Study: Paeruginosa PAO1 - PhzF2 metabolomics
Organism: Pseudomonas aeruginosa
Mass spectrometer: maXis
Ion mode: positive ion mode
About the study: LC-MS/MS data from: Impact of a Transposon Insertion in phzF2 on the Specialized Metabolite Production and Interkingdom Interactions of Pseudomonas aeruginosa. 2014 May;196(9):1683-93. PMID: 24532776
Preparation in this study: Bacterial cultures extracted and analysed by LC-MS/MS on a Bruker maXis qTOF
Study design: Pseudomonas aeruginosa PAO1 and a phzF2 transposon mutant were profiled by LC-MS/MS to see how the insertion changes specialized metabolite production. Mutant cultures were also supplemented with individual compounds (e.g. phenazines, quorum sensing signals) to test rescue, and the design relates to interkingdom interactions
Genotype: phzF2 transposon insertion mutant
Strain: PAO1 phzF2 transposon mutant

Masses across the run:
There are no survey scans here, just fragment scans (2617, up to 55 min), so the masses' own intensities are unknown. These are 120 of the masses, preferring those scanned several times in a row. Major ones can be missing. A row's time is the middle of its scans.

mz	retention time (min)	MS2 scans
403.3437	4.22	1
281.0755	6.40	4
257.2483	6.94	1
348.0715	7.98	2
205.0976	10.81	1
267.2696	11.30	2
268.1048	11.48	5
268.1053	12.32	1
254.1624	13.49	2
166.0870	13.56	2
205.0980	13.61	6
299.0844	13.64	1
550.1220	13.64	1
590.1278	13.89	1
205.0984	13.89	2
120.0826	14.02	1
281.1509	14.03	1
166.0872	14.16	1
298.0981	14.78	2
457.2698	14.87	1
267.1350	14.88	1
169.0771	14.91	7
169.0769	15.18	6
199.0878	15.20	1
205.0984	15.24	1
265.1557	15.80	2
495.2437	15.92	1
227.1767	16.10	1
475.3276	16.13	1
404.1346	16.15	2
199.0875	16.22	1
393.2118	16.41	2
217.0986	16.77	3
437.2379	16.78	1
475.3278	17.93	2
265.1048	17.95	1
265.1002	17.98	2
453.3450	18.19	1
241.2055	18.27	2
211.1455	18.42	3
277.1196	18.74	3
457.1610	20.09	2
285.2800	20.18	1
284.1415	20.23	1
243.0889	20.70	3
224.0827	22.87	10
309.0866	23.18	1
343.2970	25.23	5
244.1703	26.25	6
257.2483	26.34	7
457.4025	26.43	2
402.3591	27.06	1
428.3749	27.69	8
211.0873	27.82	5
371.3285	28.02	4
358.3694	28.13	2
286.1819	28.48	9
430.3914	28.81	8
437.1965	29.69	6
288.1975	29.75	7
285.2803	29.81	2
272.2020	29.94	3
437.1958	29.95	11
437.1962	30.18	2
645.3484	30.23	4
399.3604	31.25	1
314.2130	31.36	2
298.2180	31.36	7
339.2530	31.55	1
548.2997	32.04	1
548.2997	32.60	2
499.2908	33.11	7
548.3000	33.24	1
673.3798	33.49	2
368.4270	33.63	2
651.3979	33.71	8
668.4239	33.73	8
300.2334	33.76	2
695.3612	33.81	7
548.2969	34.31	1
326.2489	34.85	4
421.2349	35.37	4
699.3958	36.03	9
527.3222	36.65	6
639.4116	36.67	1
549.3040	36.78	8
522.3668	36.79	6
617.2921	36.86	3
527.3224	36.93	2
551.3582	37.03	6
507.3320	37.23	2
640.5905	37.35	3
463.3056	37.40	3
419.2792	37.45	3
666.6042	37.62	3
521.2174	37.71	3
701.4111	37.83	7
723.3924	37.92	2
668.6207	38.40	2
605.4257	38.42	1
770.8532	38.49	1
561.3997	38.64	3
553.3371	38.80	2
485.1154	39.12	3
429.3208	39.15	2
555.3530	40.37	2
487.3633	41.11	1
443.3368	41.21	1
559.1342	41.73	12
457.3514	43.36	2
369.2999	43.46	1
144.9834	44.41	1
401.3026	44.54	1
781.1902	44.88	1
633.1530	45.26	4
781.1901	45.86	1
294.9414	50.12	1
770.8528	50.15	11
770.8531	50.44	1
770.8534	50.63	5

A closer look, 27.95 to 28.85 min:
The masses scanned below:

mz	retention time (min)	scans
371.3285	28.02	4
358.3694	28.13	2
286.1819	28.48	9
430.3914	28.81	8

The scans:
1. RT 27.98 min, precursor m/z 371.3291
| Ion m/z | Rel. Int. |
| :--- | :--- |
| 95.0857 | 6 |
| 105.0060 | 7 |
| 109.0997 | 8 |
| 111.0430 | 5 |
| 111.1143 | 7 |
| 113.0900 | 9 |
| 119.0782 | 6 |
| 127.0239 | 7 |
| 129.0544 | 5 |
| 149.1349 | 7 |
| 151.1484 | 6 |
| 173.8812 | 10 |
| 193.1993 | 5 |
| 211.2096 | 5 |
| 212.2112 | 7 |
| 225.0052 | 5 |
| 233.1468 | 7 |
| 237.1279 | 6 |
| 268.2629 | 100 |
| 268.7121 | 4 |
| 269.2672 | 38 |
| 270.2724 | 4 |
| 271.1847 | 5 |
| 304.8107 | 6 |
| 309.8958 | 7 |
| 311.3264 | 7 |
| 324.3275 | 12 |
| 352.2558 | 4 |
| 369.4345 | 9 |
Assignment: Ion formula C21H43N2O3+; adduct and structure open.
Peak formulas, by exact mass:
  268.2629 C17H34NO+
  151.1484 C11H19+
  129.0544 C6H9O3+
  111.0430 C6H7O2+
  109.0997 C8H13+
  95.0857 C7H11+

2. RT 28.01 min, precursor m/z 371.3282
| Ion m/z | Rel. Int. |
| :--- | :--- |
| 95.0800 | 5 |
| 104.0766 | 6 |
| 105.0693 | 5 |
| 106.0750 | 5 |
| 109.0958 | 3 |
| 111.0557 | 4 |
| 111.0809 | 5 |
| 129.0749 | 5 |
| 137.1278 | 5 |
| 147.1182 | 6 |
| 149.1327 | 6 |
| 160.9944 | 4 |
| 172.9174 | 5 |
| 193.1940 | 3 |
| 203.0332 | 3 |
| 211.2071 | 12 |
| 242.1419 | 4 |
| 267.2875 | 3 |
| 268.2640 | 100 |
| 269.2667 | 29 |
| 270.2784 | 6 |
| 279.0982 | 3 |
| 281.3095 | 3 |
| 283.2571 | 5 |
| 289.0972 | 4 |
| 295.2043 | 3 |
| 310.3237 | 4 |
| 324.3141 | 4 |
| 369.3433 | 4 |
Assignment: Ion formula C21H43N2O3+; adduct and structure open.
Peak formulas, by exact mass:
  270.2784 C17H36NO+
  268.2640 C17H34NO+
  211.2071 C14H27O+
  149.1327 C11H17+
  147.1182 C11H15+
  111.0809 C7H11O+
  105.0693 C8H9+

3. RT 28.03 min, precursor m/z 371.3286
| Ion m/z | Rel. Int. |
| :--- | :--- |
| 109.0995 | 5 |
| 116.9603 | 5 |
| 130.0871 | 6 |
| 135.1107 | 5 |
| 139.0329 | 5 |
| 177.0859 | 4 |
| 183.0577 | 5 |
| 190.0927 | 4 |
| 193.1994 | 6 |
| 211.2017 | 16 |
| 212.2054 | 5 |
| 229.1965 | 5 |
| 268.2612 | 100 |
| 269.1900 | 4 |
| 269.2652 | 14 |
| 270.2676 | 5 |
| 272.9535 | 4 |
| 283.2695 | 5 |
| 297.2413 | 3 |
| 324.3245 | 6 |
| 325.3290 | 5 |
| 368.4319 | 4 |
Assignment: Tentative composition C21H43N2O3+. A better scan would help confirm this.
Peak formulas, by exact mass:
  268.2612 C17H34NO+
  130.0871 C6H12NO2+

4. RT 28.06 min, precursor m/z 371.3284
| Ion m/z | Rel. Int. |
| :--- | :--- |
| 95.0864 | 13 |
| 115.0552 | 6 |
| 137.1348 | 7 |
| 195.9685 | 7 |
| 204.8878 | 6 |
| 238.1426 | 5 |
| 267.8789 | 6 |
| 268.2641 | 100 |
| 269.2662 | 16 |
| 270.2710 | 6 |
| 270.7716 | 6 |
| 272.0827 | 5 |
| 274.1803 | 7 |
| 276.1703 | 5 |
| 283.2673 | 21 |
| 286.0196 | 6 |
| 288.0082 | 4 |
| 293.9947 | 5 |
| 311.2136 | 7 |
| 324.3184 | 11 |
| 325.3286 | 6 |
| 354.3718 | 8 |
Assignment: Tentative composition C21H43N2O3+.
Peak formulas, by exact mass:
  268.2641 C17H34NO+
  115.0552 C9H7+
  95.0864 C7H11+

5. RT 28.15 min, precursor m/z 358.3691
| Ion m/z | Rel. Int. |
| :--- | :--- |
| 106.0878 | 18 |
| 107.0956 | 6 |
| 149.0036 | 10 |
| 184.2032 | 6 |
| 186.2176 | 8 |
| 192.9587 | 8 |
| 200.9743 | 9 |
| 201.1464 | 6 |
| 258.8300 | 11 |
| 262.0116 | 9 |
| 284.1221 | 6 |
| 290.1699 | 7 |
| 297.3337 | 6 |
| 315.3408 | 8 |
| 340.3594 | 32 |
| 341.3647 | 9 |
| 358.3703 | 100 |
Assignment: Tentative composition C22H48NO2+.

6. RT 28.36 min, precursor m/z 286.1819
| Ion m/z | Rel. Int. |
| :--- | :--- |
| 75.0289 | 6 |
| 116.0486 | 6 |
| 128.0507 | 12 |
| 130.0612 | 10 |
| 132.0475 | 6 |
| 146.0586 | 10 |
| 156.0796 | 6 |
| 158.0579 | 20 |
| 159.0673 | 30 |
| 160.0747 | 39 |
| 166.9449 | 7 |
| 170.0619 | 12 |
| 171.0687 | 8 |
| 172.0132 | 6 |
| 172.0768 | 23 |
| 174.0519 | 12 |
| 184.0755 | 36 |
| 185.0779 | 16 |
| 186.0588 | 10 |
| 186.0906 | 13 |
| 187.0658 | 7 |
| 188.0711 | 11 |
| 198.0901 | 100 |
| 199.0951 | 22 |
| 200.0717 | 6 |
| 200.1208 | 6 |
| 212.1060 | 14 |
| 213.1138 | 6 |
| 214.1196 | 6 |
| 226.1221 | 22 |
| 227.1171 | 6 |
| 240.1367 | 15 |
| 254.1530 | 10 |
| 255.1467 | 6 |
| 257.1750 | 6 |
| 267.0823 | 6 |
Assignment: C18H23NO2, [M+H]+: CCCCCC=CCc1c(C)c(O)c2ccccc2[n+]1[O-] or an isomer (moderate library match).
Peak formulas, by exact mass:
  254.1530 C17H20NO+ (loss of CH4O)
  240.1367 C16H18NO+ (loss of C2H6O)
  226.1221 C15H16NO+ (loss of C3H8O)
  212.1060 C14H14NO+ (loss of C4H10O)
  198.0901 C13H12NO+ (loss of C5H12O)
  188.0711 C11H10NO2+ (loss of C7H14)
  186.0906 C12H12NO+
  184.0755 C12H10NO+
  172.0768 C11H10NO+
  160.0747 C10H10NO+
  156.0796 C11H10N+
  146.0586 C9H8NO+
  128.0507 C9H6N+
  116.0486 C8H6N+

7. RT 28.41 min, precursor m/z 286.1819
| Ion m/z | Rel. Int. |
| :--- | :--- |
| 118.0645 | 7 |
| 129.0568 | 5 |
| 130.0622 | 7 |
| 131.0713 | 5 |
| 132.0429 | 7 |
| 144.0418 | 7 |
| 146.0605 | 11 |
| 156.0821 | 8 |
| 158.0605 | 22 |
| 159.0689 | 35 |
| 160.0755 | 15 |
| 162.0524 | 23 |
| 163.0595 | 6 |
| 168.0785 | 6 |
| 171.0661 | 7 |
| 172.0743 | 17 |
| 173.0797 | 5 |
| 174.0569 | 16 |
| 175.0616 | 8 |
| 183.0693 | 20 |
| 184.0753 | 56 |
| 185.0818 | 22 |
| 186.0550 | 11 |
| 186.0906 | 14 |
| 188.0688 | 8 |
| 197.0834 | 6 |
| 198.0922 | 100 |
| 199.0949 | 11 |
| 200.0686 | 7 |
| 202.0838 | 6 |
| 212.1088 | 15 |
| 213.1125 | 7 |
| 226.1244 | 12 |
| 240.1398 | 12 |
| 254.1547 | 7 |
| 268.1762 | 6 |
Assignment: C18H23NO2, [M+H]+, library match (level 2). SMILES C(=CCCCCC)Cc1c(C)c(O)c2ccccc2[n+]1[O-].
Peak formulas, by exact mass:
  254.1547 C17H20NO+ (loss of CH4O)
  240.1398 C16H18NO+ (loss of C2H6O)
  226.1244 C15H16NO+ (loss of C3H8O)
  212.1088 C14H14NO+ (loss of C4H10O)
  198.0922 C13H12NO+ (loss of C5H12O)
  186.0906 C12H12NO+
  186.0550 C11H8NO2+
  184.0753 C12H10NO+
  172.0743 C11H10NO+
  160.0755 C10H10NO+
  158.0605 C10H8NO+
  156.0821 C11H10N+
  146.0605 C9H8NO+
  132.0429 C8H6NO+
  118.0645 C8H8N+

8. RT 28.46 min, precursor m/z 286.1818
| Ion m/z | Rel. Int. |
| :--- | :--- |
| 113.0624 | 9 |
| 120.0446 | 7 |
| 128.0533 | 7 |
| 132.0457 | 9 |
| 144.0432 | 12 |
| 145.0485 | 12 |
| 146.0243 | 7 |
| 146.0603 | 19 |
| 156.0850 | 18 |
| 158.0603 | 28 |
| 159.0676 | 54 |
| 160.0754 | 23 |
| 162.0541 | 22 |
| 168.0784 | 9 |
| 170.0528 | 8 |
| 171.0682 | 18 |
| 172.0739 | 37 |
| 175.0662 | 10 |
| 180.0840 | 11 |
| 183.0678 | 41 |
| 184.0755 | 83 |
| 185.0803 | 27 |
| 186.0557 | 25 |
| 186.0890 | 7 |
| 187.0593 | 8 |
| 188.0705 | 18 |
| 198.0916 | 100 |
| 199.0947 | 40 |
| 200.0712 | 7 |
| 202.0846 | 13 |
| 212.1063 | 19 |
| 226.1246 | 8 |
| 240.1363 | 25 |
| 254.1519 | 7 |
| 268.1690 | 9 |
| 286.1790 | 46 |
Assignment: Level 3: C18H23NO2 | [M+H]+ | CCCCCC=CCc1c(C)c(O)c2ccccc2[n+]1[O-] or isomer.
Peak formulas, by exact mass:
  286.1790 precursor
  268.1690 C18H22NO+ (loss of H2O)
  254.1519 C17H20NO+ (loss of CH4O)
  240.1363 C16H18NO+ (loss of C2H6O)
  226.1246 C15H16NO+ (loss of C3H8O)
  212.1063 C14H14NO+ (loss of C4H10O)
  202.0846 C12H12NO2+ (loss of C6H12)
  198.0916 C13H12NO+ (loss of C5H12O)
  188.0705 C11H10NO2+ (loss of C7H14)
  186.0557 C11H8NO2+
  184.0755 C12H10NO+
  162.0541 C9H8NO2+
  160.0754 C10H10NO+
  158.0603 C10H8NO+
  146.0603 C9H8NO+
  144.0432 C9H6NO+
  132.0457 C8H6NO+
  120.0446 C7H6NO+

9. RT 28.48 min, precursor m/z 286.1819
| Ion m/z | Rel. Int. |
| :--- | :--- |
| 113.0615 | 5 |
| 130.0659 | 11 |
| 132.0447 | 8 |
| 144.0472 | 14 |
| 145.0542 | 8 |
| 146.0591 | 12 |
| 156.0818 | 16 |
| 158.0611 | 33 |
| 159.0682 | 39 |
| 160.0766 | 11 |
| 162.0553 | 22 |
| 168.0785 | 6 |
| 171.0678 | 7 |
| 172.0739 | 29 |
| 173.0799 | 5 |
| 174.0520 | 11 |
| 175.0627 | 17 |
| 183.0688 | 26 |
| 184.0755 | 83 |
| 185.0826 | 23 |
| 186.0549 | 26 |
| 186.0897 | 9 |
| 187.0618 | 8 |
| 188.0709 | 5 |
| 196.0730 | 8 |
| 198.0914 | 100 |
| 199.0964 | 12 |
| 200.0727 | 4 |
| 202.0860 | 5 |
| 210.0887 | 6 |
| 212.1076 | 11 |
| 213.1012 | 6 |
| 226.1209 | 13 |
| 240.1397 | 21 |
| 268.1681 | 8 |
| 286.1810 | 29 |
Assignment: Level 2: C18H23NO2 | [M+H]+ | CCCCCC=CCc1c(C)c(O)c2ccccc2[n+]1[O-].
Peak formulas, by exact mass:
  286.1810 precursor
  268.1681 C18H22NO+ (loss of H2O)
  240.1397 C16H18NO+ (loss of C2H6O)
  226.1209 C15H16NO+ (loss of C3H8O)
  212.1076 C14H14NO+ (loss of C4H10O)
  202.0860 C12H12NO2+ (loss of C6H12)
  198.0914 C13H12NO+ (loss of C5H12O)
  188.0709 C11H10NO2+ (*Cc1c(C)c(O)c2ccccc2[n+]1[O-])
  186.0897 C12H12NO+
  186.0549 C11H8NO2+
  184.0755 C12H10NO+
  162.0553 C9H8NO2+
  160.0766 C10H10NO+
  158.0611 C10H8NO+
  156.0818 C11H10N+
  146.0591 C9H8NO+
  132.0447 C8H6NO+
  130.0659 C9H8N+

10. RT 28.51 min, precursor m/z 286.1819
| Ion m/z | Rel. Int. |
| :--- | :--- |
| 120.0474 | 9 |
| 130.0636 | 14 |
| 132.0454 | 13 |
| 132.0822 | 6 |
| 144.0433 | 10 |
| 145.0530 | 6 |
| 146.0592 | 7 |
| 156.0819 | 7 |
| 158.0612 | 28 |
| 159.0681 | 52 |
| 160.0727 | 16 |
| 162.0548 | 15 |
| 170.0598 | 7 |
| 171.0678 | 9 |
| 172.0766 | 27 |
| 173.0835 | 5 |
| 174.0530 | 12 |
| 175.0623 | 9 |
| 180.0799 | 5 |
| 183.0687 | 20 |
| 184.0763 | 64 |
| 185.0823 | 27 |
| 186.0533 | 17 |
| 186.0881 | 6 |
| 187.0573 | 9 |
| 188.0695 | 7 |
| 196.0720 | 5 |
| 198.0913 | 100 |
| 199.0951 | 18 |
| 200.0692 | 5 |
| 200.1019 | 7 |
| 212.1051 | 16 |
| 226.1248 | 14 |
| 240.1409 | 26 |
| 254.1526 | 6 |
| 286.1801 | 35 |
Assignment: Level 2: C18H23NO2 | [M+H]+ | CCCCCC=CCc1c(C)c(O)c2ccccc2[n+]1[O-].
Peak formulas, by exact mass:
  286.1801 precursor
  254.1526 C17H20NO+ (loss of CH4O)
  226.1248 C15H16NO+ (loss of C3H8O)
  212.1051 C14H14NO+ (loss of C4H10O)
  198.0913 C13H12NO+ (loss of C5H12O)
  188.0695 C11H10NO2+ (*Cc1c(C)c(O)c2ccccc2[n+]1[O-])
  186.0533 C11H8NO2+
  184.0763 C12H10NO+
  172.0766 C11H10NO+
  162.0548 C9H8NO2+
  158.0612 C10H8NO+
  156.0819 C11H10N+
  146.0592 C9H8NO+
  144.0433 C9H6NO+
  132.0822 C9H10N+
  132.0454 C8H6NO+
  130.0636 C9H8N+

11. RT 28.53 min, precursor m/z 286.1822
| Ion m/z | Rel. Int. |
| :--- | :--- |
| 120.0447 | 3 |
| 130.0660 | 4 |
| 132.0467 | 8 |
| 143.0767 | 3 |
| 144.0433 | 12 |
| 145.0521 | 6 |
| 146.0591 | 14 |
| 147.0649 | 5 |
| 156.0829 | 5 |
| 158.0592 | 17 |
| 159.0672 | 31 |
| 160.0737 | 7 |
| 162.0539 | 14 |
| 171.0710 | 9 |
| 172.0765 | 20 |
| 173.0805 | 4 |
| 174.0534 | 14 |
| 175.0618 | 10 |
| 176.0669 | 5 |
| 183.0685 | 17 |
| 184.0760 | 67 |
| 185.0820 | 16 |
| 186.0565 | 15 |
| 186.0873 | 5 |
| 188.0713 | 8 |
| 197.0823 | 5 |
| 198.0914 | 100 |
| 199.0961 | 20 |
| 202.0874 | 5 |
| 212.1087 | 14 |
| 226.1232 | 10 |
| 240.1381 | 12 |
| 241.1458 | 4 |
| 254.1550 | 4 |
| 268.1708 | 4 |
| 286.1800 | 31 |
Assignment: C18H23NO2, [M+H]+, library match (level 2). SMILES C(=CCc1c(C)c(O)c2ccccc2[n+]1[O-])CCCCC.
Peak formulas, by exact mass:
  286.1800 precursor
  268.1708 C18H22NO+ (loss of H2O)
  254.1550 C17H20NO+ (loss of CH4O)
  240.1381 C16H18NO+ (loss of C2H6O)
  226.1232 C15H16NO+ (loss of C3H8O)
  212.1087 C14H14NO+ (loss of C4H10O)
  202.0874 C12H12NO2+ (loss of C6H12)
  198.0914 C13H12NO+ (loss of C5H12O)
  188.0713 C11H10NO2+ (*Cc1c(C)c(O)c2ccccc2[n+]1[O-])
  186.0565 C11H8NO2+
  184.0760 C12H10NO+
  174.0534 C10H8NO2+ (*c1c(C)c(O)c2ccccc2[n+]1[O-])
  172.0765 C11H10NO+
  162.0539 C9H8NO2+
  158.0592 C10H8NO+
  146.0591 C9H8NO+
  144.0433 C9H6NO+
  130.0660 C9H8N+
  120.0447 C7H6NO+

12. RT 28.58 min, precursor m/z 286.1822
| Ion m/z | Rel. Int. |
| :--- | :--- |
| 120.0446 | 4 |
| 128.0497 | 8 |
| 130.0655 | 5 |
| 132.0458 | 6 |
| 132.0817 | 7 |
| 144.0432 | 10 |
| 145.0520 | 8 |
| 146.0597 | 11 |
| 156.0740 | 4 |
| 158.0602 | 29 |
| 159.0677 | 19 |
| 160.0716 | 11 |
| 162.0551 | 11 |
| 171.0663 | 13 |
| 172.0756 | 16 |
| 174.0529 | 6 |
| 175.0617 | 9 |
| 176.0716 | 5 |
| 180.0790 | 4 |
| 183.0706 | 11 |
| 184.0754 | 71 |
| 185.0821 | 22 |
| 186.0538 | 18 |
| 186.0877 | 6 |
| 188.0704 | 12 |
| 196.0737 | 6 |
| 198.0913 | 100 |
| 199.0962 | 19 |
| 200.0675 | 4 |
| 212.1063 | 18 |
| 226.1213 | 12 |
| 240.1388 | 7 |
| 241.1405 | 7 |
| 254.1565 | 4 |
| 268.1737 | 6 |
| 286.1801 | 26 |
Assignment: Level 2: C18H23NO2 | [M+H]+ | CCCCCC=CCc1c(C)c(O)c2ccccc2[n+]1[O-].
Peak formulas, by exact mass:
  286.1801 precursor
  254.1565 C17H20NO+ (loss of CH4O)
  240.1388 C16H18NO+ (loss of C2H6O)
  226.1213 C15H16NO+ (loss of C3H8O)
  212.1063 C14H14NO+ (loss of C4H10O)
  198.0913 C13H12NO+ (loss of C5H12O)
  188.0704 C11H10NO2+ (*Cc1c(C)c(O)c2ccccc2[n+]1[O-])
  186.0538 C11H8NO2+
  184.0754 C12H10NO+
  176.0716 C10H10NO2+ (*c1c(C)c(O)c2ccccc2[n+]1[O-])
  172.0756 C11H10NO+
  162.0551 C9H8NO2+
  158.0602 C10H8NO+
  146.0597 C9H8NO+
  144.0432 C9H6NO+
  132.0817 C9H10N+
  132.0458 C8H6NO+
  130.0655 C9H8N+
  128.0497 C9H6N+
  120.0446 C7H6NO+

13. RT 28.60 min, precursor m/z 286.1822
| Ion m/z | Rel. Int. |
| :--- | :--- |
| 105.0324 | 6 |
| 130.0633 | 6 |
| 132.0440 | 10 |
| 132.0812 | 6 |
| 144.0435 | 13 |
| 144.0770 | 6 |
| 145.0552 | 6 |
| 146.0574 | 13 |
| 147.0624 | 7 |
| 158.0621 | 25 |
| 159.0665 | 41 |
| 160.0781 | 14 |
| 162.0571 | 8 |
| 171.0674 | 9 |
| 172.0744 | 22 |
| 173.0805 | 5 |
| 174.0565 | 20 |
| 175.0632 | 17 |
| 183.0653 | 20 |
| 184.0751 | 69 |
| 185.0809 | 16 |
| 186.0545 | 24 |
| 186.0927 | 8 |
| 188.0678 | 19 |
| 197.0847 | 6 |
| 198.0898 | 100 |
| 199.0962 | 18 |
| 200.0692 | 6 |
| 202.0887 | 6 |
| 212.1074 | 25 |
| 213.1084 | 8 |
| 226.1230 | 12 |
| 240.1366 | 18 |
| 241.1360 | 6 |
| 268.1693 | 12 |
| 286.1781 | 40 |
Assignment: Level 2: C18H23NO2 | [M+H]+ | CCCCCC=CCc1c(C)c(O)c2ccccc2[n+]1[O-].
Peak formulas, by exact mass:
  286.1781 precursor
  268.1693 C18H22NO+ (loss of H2O)
  240.1366 C16H18NO+ (loss of C2H6O)
  226.1230 C15H16NO+ (loss of C3H8O)
  212.1074 C14H14NO+ (loss of C4H10O)
  198.0898 C13H12NO+ (loss of C5H12O)
  186.0927 C12H12NO+
  186.0545 C11H8NO2+
  184.0751 C12H10NO+
  174.0565 C10H8NO2+ (*c1c(C)c(O)c2ccccc2[n+]1[O-])
  172.0744 C11H10NO+
  144.0435 C9H6NO+
  132.0812 C9H10N+
  132.0440 C8H6NO+

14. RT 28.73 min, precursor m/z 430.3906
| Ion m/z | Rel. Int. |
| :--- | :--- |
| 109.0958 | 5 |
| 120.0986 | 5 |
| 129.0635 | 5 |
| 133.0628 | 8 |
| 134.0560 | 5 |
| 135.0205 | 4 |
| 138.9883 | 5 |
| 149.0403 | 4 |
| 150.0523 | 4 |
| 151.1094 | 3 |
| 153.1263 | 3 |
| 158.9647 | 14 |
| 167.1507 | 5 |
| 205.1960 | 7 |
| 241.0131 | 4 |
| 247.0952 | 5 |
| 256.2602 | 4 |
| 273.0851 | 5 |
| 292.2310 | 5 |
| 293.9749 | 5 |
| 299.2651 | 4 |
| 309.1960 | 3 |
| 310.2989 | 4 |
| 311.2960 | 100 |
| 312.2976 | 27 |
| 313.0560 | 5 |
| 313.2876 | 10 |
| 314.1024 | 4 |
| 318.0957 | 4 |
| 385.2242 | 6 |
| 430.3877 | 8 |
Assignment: Tentative composition C25H52NO4+.
Peak formulas, by exact mass:
  430.3877 precursor
  313.2876 C23H37+
  311.2960 C20H39O2+
  205.1960 C15H25+

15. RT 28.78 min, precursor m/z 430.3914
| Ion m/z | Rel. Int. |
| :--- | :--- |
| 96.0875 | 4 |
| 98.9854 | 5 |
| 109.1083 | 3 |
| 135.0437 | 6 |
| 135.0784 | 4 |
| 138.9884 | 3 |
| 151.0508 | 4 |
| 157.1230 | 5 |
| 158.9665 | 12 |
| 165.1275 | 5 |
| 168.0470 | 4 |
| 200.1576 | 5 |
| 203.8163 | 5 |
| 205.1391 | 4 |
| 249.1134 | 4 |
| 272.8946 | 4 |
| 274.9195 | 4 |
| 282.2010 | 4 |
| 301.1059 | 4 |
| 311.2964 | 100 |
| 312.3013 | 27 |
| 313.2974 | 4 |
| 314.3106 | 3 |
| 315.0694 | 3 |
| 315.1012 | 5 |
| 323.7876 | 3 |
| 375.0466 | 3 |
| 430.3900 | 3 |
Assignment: Tentatively bis(2-hydroxyethyl)-methyl-(2-octadecanoyloxyethyl)azanium, CCCCCCCCCCCCCCCCCC(=O)OCC[N+](C)(CCO)CCO or a related isomer (C25H52NO4, [M]+).
Peak formulas, by exact mass:
  430.3900 precursor
  311.2964 C20H39O2+
  165.1275 C11H17O+
  157.1230 C9H17O2+

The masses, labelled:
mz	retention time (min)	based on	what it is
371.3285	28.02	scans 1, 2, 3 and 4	C21H43N2O3+
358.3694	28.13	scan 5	tentatively C22H48NO2+
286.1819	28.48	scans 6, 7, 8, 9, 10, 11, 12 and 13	putatively CCCCCC=CCc1c(C)c(O)c2ccccc2[n+]1[O-], C18H23NO2 [M+H]+
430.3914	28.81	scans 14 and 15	tentatively bis(2-hydroxyethyl)-methyl-(2-octadecanoyloxyethyl)azanium or an isomer, C25H52NO4 [M]+, usually a lab contaminant